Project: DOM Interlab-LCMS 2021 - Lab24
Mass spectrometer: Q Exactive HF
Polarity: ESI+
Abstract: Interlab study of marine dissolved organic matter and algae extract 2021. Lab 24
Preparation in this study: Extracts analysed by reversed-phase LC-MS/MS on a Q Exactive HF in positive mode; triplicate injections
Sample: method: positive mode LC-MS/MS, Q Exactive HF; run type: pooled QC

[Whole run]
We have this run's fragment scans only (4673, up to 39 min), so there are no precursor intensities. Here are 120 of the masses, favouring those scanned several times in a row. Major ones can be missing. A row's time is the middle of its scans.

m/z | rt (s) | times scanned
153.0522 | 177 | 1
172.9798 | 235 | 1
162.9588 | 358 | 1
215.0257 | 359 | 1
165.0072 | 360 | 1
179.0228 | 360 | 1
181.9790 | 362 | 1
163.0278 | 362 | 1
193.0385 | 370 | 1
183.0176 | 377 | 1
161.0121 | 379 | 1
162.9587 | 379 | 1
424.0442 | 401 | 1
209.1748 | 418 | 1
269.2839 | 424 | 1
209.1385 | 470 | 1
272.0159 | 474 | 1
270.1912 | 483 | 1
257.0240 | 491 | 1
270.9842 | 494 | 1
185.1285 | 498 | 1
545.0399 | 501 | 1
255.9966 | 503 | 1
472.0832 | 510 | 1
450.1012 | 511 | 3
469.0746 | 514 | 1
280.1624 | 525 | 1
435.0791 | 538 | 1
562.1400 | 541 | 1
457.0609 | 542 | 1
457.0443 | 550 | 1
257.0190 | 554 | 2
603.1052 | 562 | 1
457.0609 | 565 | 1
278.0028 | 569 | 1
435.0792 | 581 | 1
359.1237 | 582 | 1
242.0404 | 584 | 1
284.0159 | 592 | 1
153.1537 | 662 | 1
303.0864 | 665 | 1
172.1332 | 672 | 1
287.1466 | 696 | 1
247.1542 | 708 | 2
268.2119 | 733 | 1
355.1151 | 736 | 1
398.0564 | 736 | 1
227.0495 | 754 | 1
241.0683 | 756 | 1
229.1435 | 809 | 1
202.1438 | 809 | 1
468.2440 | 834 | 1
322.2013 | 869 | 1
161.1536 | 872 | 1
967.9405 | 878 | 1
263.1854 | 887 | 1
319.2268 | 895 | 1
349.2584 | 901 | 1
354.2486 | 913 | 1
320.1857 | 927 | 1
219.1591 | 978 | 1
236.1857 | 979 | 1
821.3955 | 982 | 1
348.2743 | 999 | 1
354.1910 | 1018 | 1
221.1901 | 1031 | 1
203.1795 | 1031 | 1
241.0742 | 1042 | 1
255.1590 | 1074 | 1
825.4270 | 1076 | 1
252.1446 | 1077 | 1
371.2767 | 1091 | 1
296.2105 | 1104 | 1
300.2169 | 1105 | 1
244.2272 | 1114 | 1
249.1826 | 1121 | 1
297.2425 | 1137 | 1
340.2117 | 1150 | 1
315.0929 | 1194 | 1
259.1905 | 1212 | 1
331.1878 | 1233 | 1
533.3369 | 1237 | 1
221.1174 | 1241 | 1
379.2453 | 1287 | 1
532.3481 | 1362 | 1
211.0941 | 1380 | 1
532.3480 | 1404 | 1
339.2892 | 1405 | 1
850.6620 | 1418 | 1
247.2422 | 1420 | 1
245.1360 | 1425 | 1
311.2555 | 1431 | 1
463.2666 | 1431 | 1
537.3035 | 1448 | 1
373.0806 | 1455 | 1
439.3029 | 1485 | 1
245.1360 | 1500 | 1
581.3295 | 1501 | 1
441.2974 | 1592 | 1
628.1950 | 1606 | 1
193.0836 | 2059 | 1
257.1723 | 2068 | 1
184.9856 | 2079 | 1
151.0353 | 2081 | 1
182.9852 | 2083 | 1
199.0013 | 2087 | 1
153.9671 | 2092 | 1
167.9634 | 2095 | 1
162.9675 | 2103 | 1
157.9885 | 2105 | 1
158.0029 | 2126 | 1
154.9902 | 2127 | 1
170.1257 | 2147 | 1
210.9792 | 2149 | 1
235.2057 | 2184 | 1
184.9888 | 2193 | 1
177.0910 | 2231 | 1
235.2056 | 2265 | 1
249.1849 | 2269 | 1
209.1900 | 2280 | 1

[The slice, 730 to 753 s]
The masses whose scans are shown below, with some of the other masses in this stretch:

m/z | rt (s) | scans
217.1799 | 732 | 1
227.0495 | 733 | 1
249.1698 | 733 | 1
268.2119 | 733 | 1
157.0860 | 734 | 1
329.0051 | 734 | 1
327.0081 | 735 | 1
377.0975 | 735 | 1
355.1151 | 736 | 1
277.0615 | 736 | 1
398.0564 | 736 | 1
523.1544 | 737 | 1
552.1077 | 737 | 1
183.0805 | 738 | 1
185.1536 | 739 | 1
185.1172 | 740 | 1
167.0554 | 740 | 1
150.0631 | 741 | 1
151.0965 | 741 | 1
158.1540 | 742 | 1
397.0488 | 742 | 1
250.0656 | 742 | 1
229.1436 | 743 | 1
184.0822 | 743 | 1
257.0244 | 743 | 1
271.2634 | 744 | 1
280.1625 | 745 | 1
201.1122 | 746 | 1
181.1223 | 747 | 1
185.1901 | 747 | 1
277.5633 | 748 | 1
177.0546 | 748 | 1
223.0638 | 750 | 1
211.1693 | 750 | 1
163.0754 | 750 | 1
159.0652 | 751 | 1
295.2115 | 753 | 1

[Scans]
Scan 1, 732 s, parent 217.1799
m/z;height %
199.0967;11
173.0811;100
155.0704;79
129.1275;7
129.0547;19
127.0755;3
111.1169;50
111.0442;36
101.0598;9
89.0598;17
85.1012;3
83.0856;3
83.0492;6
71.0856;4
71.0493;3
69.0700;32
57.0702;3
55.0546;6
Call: Ion C12H25O3+, likely [M+H]+ of C12H24O3; structure open.

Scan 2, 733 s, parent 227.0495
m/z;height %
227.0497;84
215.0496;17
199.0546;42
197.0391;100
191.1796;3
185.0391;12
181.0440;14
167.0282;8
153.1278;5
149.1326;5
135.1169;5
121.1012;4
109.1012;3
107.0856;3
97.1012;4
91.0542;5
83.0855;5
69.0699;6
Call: Mass differences fit CO to 199.0546, CH2O to 197.0391, C2H2O to 185.0391, CH2O2 to 181.0440. Low-mass fragments fit 69.0699 C5H9+.

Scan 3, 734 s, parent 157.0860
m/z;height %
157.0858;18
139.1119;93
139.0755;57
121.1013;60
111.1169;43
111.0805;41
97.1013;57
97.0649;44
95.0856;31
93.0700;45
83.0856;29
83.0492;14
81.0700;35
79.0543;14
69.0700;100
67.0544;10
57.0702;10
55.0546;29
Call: Ion C8H13O3+, likely [M+H]+ of C8H12O3; structure open.
Peaks: 157.0858 precursor | 139.0755 C8H11O2+ loss of H2O | 111.0805 C7H11O+ loss of CH2O2 | 97.0649 C6H9O+ loss of C2H4O2 | 95.0856 C7H11+ loss of CH2O3 | 93.0700 C7H9+ loss of CH2O2 + H2O | 83.0856 C6H11+ loss of C2H2O3 | 83.0492 C5H7O+ loss of C3H6O2 | 81.0700 C6H9+ loss of C2H4O3 | 79.0543 C6H7+ loss of C2H6O3 | 69.0700 C5H9+ loss of C3H4O3 | 67.0544 C5H7+ loss of C3H6O3 | 57.0702 C4H9+ | 55.0546 C4H7+

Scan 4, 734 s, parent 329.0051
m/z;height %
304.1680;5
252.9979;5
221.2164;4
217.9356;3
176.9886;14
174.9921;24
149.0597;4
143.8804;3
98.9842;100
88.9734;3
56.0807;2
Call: Ranked ion formulas (unconfirmed): C12H10O9P+, score 0.31.

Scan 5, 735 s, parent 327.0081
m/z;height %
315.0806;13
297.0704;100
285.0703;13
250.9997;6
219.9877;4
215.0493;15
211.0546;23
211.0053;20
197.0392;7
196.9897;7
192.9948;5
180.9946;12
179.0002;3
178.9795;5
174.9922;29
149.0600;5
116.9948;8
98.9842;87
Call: Best ion formula, uncertain: C9H19Cl3O4P+.

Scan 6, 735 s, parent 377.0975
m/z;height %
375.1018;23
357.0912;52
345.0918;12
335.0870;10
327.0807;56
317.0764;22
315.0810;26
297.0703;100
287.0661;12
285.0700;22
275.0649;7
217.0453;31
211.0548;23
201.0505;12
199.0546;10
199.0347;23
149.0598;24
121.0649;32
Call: Probably not a sample metabolite as such: calcium adduct ion, CaC17H23NO4S+.

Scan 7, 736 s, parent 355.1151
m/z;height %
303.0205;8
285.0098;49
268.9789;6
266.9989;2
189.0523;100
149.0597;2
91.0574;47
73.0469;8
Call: Likely siloxane background ion.

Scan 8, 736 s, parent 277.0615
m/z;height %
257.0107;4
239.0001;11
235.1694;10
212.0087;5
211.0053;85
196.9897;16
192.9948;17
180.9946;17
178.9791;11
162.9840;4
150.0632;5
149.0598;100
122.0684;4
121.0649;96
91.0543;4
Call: Probably not a sample metabolite as such: calcium adduct ion, CaC12H15NO4+.

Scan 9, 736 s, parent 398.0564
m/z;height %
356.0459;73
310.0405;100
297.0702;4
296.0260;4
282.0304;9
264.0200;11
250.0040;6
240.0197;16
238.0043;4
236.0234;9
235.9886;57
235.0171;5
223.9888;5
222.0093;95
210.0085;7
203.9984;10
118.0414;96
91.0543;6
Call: Mass differences fit C2H2O to 356.0459. Low-mass fragments fit 91.0543 C7H7+.

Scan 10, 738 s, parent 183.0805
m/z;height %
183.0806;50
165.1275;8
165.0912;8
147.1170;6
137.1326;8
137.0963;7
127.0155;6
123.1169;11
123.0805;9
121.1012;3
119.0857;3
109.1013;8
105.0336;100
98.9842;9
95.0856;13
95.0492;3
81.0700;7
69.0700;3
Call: [M+H]+ of C13H10O; a weak lead is Benzophenone, O=C(c1ccccc1)c1ccccc1 or something close to it.
Possible structures for C13H10O [M+H]+ (probability): 0.43 Benzophenone, O=C(c1ccccc1)c1ccccc1 | 0.57 not listed
Peaks: 183.0806 precursor | 105.0336 C7H5O+ loss of C6H6

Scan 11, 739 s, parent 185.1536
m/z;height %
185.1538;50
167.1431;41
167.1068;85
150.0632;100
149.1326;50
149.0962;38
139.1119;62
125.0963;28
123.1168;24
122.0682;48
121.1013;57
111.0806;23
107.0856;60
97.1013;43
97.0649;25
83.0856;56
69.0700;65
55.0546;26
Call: Composition C11H21O2+; not identified further.
Peaks: 185.1538 precursor | 167.1431 C11H19O+ loss of H2O | 149.1326 C11H17+ loss of 2 H2O | 139.1119 C9H15O+ loss of C2H6O | 125.0963 C8H13O+ loss of C3H8O | 123.1168 C9H15+ loss of C2H6O2 | 121.1013 C9H13+ | 111.0806 C7H11O+ loss of C4H10O | 107.0856 C8H11+ | 97.1013 C7H13+ loss of C4H8O2 | 97.0649 C6H9O+ loss of C5H12O | 83.0856 C6H11+ | 69.0700 C5H9+ | 55.0546 C4H7+

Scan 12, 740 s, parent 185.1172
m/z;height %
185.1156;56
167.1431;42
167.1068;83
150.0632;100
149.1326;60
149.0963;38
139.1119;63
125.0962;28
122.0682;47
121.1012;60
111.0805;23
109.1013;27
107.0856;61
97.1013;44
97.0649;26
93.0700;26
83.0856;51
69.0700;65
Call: Mass differences fit H2O to 167.1068, 2 H2O to 149.0963, CH2O2 to 139.1119, CH2O2 + H2O to 121.1012. Low-mass fragments fit 167.1068 C10H15O2+, 139.1119 C9H15O+, 125.0962 C8H13O+, 121.1012 C9H13+, 111.0805 C7H11O+, 109.1013 C8H13+, 107.0856 C8H11+, 97.1013 C7H13+, 97.0649 C6H9O+, 93.0700 C7H9+, 83.0856 C6H11+, 69.0700 C5H9+.

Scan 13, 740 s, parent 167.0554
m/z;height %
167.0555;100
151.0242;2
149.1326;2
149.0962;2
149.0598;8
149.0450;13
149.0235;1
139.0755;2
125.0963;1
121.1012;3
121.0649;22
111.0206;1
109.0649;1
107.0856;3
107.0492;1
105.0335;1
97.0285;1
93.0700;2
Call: Likely siloxane background ion.

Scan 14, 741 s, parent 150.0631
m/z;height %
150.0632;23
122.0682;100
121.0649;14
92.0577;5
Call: Mass differences fit CO to 122.0682.

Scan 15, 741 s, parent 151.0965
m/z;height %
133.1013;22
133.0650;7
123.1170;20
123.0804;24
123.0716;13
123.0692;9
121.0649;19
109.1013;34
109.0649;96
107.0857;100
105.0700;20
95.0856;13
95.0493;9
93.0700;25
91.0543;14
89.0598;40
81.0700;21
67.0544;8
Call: Ion C6H15O4+, likely [M+H]+ of C6H14O4; structure open. Some main peaks are unassigned, so the spectrum may be mixed.

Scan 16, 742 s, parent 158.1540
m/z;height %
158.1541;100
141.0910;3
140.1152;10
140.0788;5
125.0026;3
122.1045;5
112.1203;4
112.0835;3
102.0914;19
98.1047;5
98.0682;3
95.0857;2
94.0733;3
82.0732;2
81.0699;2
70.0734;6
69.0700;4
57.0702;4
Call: Ion C9H20NO+, likely [M+H]+ of C9H19NO; structure open.

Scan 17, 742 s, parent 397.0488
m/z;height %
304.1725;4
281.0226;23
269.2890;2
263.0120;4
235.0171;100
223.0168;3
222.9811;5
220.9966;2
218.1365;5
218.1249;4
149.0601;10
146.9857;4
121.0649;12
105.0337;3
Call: Ranked ion formulas (unconfirmed): C19H13N2O6S+, score 0.66. Top candidate: [M+H]+ of C19H12N2O6S. If C19H13N2O6S+: peaks explained: 281.0226 C11H9N2O5S+, 146.9857 C3H3N2O3S+.

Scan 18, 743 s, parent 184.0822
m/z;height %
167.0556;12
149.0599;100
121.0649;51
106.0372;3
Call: Likely siloxane background ion. A better scan would help confirm this.

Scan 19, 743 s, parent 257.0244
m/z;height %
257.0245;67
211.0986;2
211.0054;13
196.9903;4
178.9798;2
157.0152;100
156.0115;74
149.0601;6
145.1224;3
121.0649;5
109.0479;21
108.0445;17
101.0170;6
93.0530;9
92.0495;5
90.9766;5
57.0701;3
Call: Low-mass fragments fit 121.0649 C8H9O+, 108.0445 C6H6NO+.

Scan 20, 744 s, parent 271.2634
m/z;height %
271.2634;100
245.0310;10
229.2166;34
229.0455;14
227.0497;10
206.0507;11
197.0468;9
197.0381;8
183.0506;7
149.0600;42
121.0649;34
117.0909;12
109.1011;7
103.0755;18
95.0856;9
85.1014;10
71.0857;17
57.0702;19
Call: Ion C17H35O2+, likely [M+H]+ of C17H34O2; structure open.

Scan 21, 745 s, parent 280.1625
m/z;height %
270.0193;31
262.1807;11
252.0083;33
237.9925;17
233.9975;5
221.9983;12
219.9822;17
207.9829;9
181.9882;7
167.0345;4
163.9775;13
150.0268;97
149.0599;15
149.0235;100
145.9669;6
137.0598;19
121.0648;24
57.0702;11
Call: Composition C16H23O4+; not identified further. The selected precursor is its M+1 isotope peak.

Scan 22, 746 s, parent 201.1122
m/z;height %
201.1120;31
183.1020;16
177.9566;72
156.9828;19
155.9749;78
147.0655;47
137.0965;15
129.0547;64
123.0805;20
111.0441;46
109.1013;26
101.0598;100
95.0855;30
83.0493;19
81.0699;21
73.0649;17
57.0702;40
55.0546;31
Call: Possibly a dimer of the ion at 101.0598. Mass differences fit H2O to 183.1020, CH2O2 + H2O to 137.0965, C6H10O4 to 55.0546. Low-mass fragments fit 147.0655 C6H11O4+, 137.0965 C9H13O+, 129.0547 C6H9O3+, 123.0805 C8H11O+, 111.0441 C6H7O2+, 109.1013 C8H13+, 101.0598 C5H9O2+, 95.0855 C7H11+, 83.0493 C5H7O+, 81.0699 C6H9+, 73.0649 C4H9O+, 57.0702 C4H9+, 55.0546 C4H7+.

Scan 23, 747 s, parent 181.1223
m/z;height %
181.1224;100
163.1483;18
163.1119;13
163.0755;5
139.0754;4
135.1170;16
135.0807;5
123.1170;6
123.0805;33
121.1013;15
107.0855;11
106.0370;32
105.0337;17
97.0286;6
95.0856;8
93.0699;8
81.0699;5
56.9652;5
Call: Ion C11H17O2+, likely [M+H]+ of C11H16O2; structure open.
Peaks: 181.1224 precursor | 163.1119 C11H15O+ loss of H2O | 139.0754 C8H11O2+ loss of C3H6 | 135.1170 C10H15+ loss of CH2O2 | 135.0807 C9H11O+ loss of C2H6O | 123.1170 C9H15+ loss of C2H2O2 | 123.0805 C8H11O+ loss of C3H6O | 121.1013 C9H13+ loss of C2H4O2 | 107.0855 C8H11+ loss of C3H6O2 | 97.0286 C5H5O2+ loss of C6H12 | 95.0856 C7H11+ loss of C4H6O2 | 93.0699 C7H9+ loss of C4H8O2 | 81.0699 C6H9+

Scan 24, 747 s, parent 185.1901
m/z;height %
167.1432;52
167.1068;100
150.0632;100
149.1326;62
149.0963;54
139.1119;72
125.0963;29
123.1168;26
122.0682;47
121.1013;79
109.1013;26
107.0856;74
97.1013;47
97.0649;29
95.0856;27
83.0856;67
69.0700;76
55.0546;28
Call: Ion C12H25O+, likely [M+H]+ of C12H24O; structure open. Some main peaks are unassigned, so the spectrum may be mixed.

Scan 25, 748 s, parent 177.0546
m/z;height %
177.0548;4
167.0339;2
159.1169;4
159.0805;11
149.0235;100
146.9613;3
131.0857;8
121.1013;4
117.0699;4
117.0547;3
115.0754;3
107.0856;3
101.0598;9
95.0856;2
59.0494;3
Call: [M+H-H2O]+ of C10H10O4; a weak lead is Monoethyl phthalate, CCOC(=O)c1ccccc1C(=O)O or something close to it.
Possible structures for C10H10O4 [M+H-H2O]+ (probability): 0.27 Monoethyl phthalate, CCOC(=O)c1ccccc1C(=O)O | 0.73 not listed
Peaks: 177.0548 precursor | 149.0235 C8H5O3+ loss of C2H4

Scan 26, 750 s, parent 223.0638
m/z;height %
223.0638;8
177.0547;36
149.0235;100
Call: Probably not a sample metabolite as such: calcium adduct ion, CaC10H15O3+.

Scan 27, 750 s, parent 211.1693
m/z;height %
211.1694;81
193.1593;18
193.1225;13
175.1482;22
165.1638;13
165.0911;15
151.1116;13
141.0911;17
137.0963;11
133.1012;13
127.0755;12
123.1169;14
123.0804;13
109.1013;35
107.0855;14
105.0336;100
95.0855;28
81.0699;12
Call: Ion C13H23O2+, likely [M+H]+ of C13H22O2; structure open.
Peaks: 211.1694 precursor | 193.1593 C13H21O+ loss of H2O | 175.1482 C13H19+ loss of 2 H2O | 165.1638 C12H21+ loss of CH2O2 | 151.1116 C10H15O+ loss of C3H8O | 141.0911 C8H13O2+ loss of C5H10 | 137.0963 C9H13O+ loss of C4H10O | 133.1012 C10H13+ | 127.0755 C7H11O2+ loss of C6H12 | 123.1169 C9H15+ loss of C4H8O2 | 123.0804 C8H11O+ loss of C5H12O | 109.1013 C8H13+ | 107.0855 C8H11+ | 95.0855 C7H11+ | 81.0699 C6H9+

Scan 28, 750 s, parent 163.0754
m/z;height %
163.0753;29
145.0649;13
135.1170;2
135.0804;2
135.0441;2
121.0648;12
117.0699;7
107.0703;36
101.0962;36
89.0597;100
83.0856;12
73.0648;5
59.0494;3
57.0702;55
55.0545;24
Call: Composition C10H11O2+; not identified further.

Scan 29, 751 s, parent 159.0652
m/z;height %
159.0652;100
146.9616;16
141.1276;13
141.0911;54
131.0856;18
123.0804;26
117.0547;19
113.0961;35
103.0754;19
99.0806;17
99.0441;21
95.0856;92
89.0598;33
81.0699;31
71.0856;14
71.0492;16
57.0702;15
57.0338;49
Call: Ion C7H11O4+, likely [M+H]+ of C7H10O4; structure open.

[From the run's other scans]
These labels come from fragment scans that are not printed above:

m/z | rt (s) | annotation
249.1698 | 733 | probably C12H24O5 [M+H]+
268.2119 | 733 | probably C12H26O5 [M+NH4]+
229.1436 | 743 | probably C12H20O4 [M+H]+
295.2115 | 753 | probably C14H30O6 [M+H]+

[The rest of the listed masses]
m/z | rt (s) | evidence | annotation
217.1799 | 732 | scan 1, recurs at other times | probably C12H24O3 [M+H]+ (perhaps background, or a peak's tail)
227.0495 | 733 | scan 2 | no label
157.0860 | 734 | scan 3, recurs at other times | probably C8H12O3 [M+H]+ (perhaps background, or a peak's tail)
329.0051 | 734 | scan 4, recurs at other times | no label (perhaps background, or a peak's tail)
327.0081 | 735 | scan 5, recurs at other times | tentatively C9H19Cl3O4P+ (perhaps background, or a peak's tail)
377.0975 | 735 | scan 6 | probably a calcium adduct ion
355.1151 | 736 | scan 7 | probably a siloxane background ion
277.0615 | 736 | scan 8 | probably a calcium adduct ion
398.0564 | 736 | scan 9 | no label
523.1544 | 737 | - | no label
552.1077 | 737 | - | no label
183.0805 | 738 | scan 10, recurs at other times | tentatively Benzophenone or an isomer, C13H10O [M+H]+, usually a lab contaminant (perhaps background, or a peak's tail)
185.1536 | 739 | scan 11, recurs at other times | C11H21O2+ (perhaps background, or a peak's tail)
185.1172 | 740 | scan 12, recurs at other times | no label (perhaps background, or a peak's tail)
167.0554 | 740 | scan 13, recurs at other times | probably a siloxane background ion (perhaps background, or a peak's tail)
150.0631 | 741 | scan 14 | no label
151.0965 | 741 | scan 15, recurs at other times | probably C6H14O4 [M+H]+ (the spectrum may be mixed) (perhaps background, or a peak's tail)
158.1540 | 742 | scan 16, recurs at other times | probably C9H19NO [M+H]+ (perhaps background, or a peak's tail)
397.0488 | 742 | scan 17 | no label
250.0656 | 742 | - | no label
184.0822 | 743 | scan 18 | probably a siloxane background ion
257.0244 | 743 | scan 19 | no label
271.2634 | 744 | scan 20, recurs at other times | probably C17H34O2 [M+H]+ (perhaps background, or a peak's tail)
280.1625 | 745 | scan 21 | perhaps an isotope peak of C16H23O4+
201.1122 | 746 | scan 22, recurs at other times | no label (perhaps background, or a peak's tail)
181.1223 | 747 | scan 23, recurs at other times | probably C11H16O2 [M+H]+ (perhaps background, or a peak's tail)
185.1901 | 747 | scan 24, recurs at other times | probably C12H24O [M+H]+ (the spectrum may be mixed) (perhaps background, or a peak's tail)
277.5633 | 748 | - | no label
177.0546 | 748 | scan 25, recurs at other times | tentatively Monoethyl phthalate or an isomer, C10H10O4 [M+H-H2O]+, usually a lab contaminant (perhaps background, or a peak's tail)
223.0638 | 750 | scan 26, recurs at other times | probably a calcium adduct ion (perhaps background, or a peak's tail)
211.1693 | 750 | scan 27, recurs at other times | probably C13H22O2 [M+H]+ (perhaps background, or a peak's tail)
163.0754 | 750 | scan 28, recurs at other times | probably C10H11O2+ (perhaps background, or a peak's tail)
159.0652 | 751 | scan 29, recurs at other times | probably C7H10O4 [M+H]+ (perhaps background, or a peak's tail)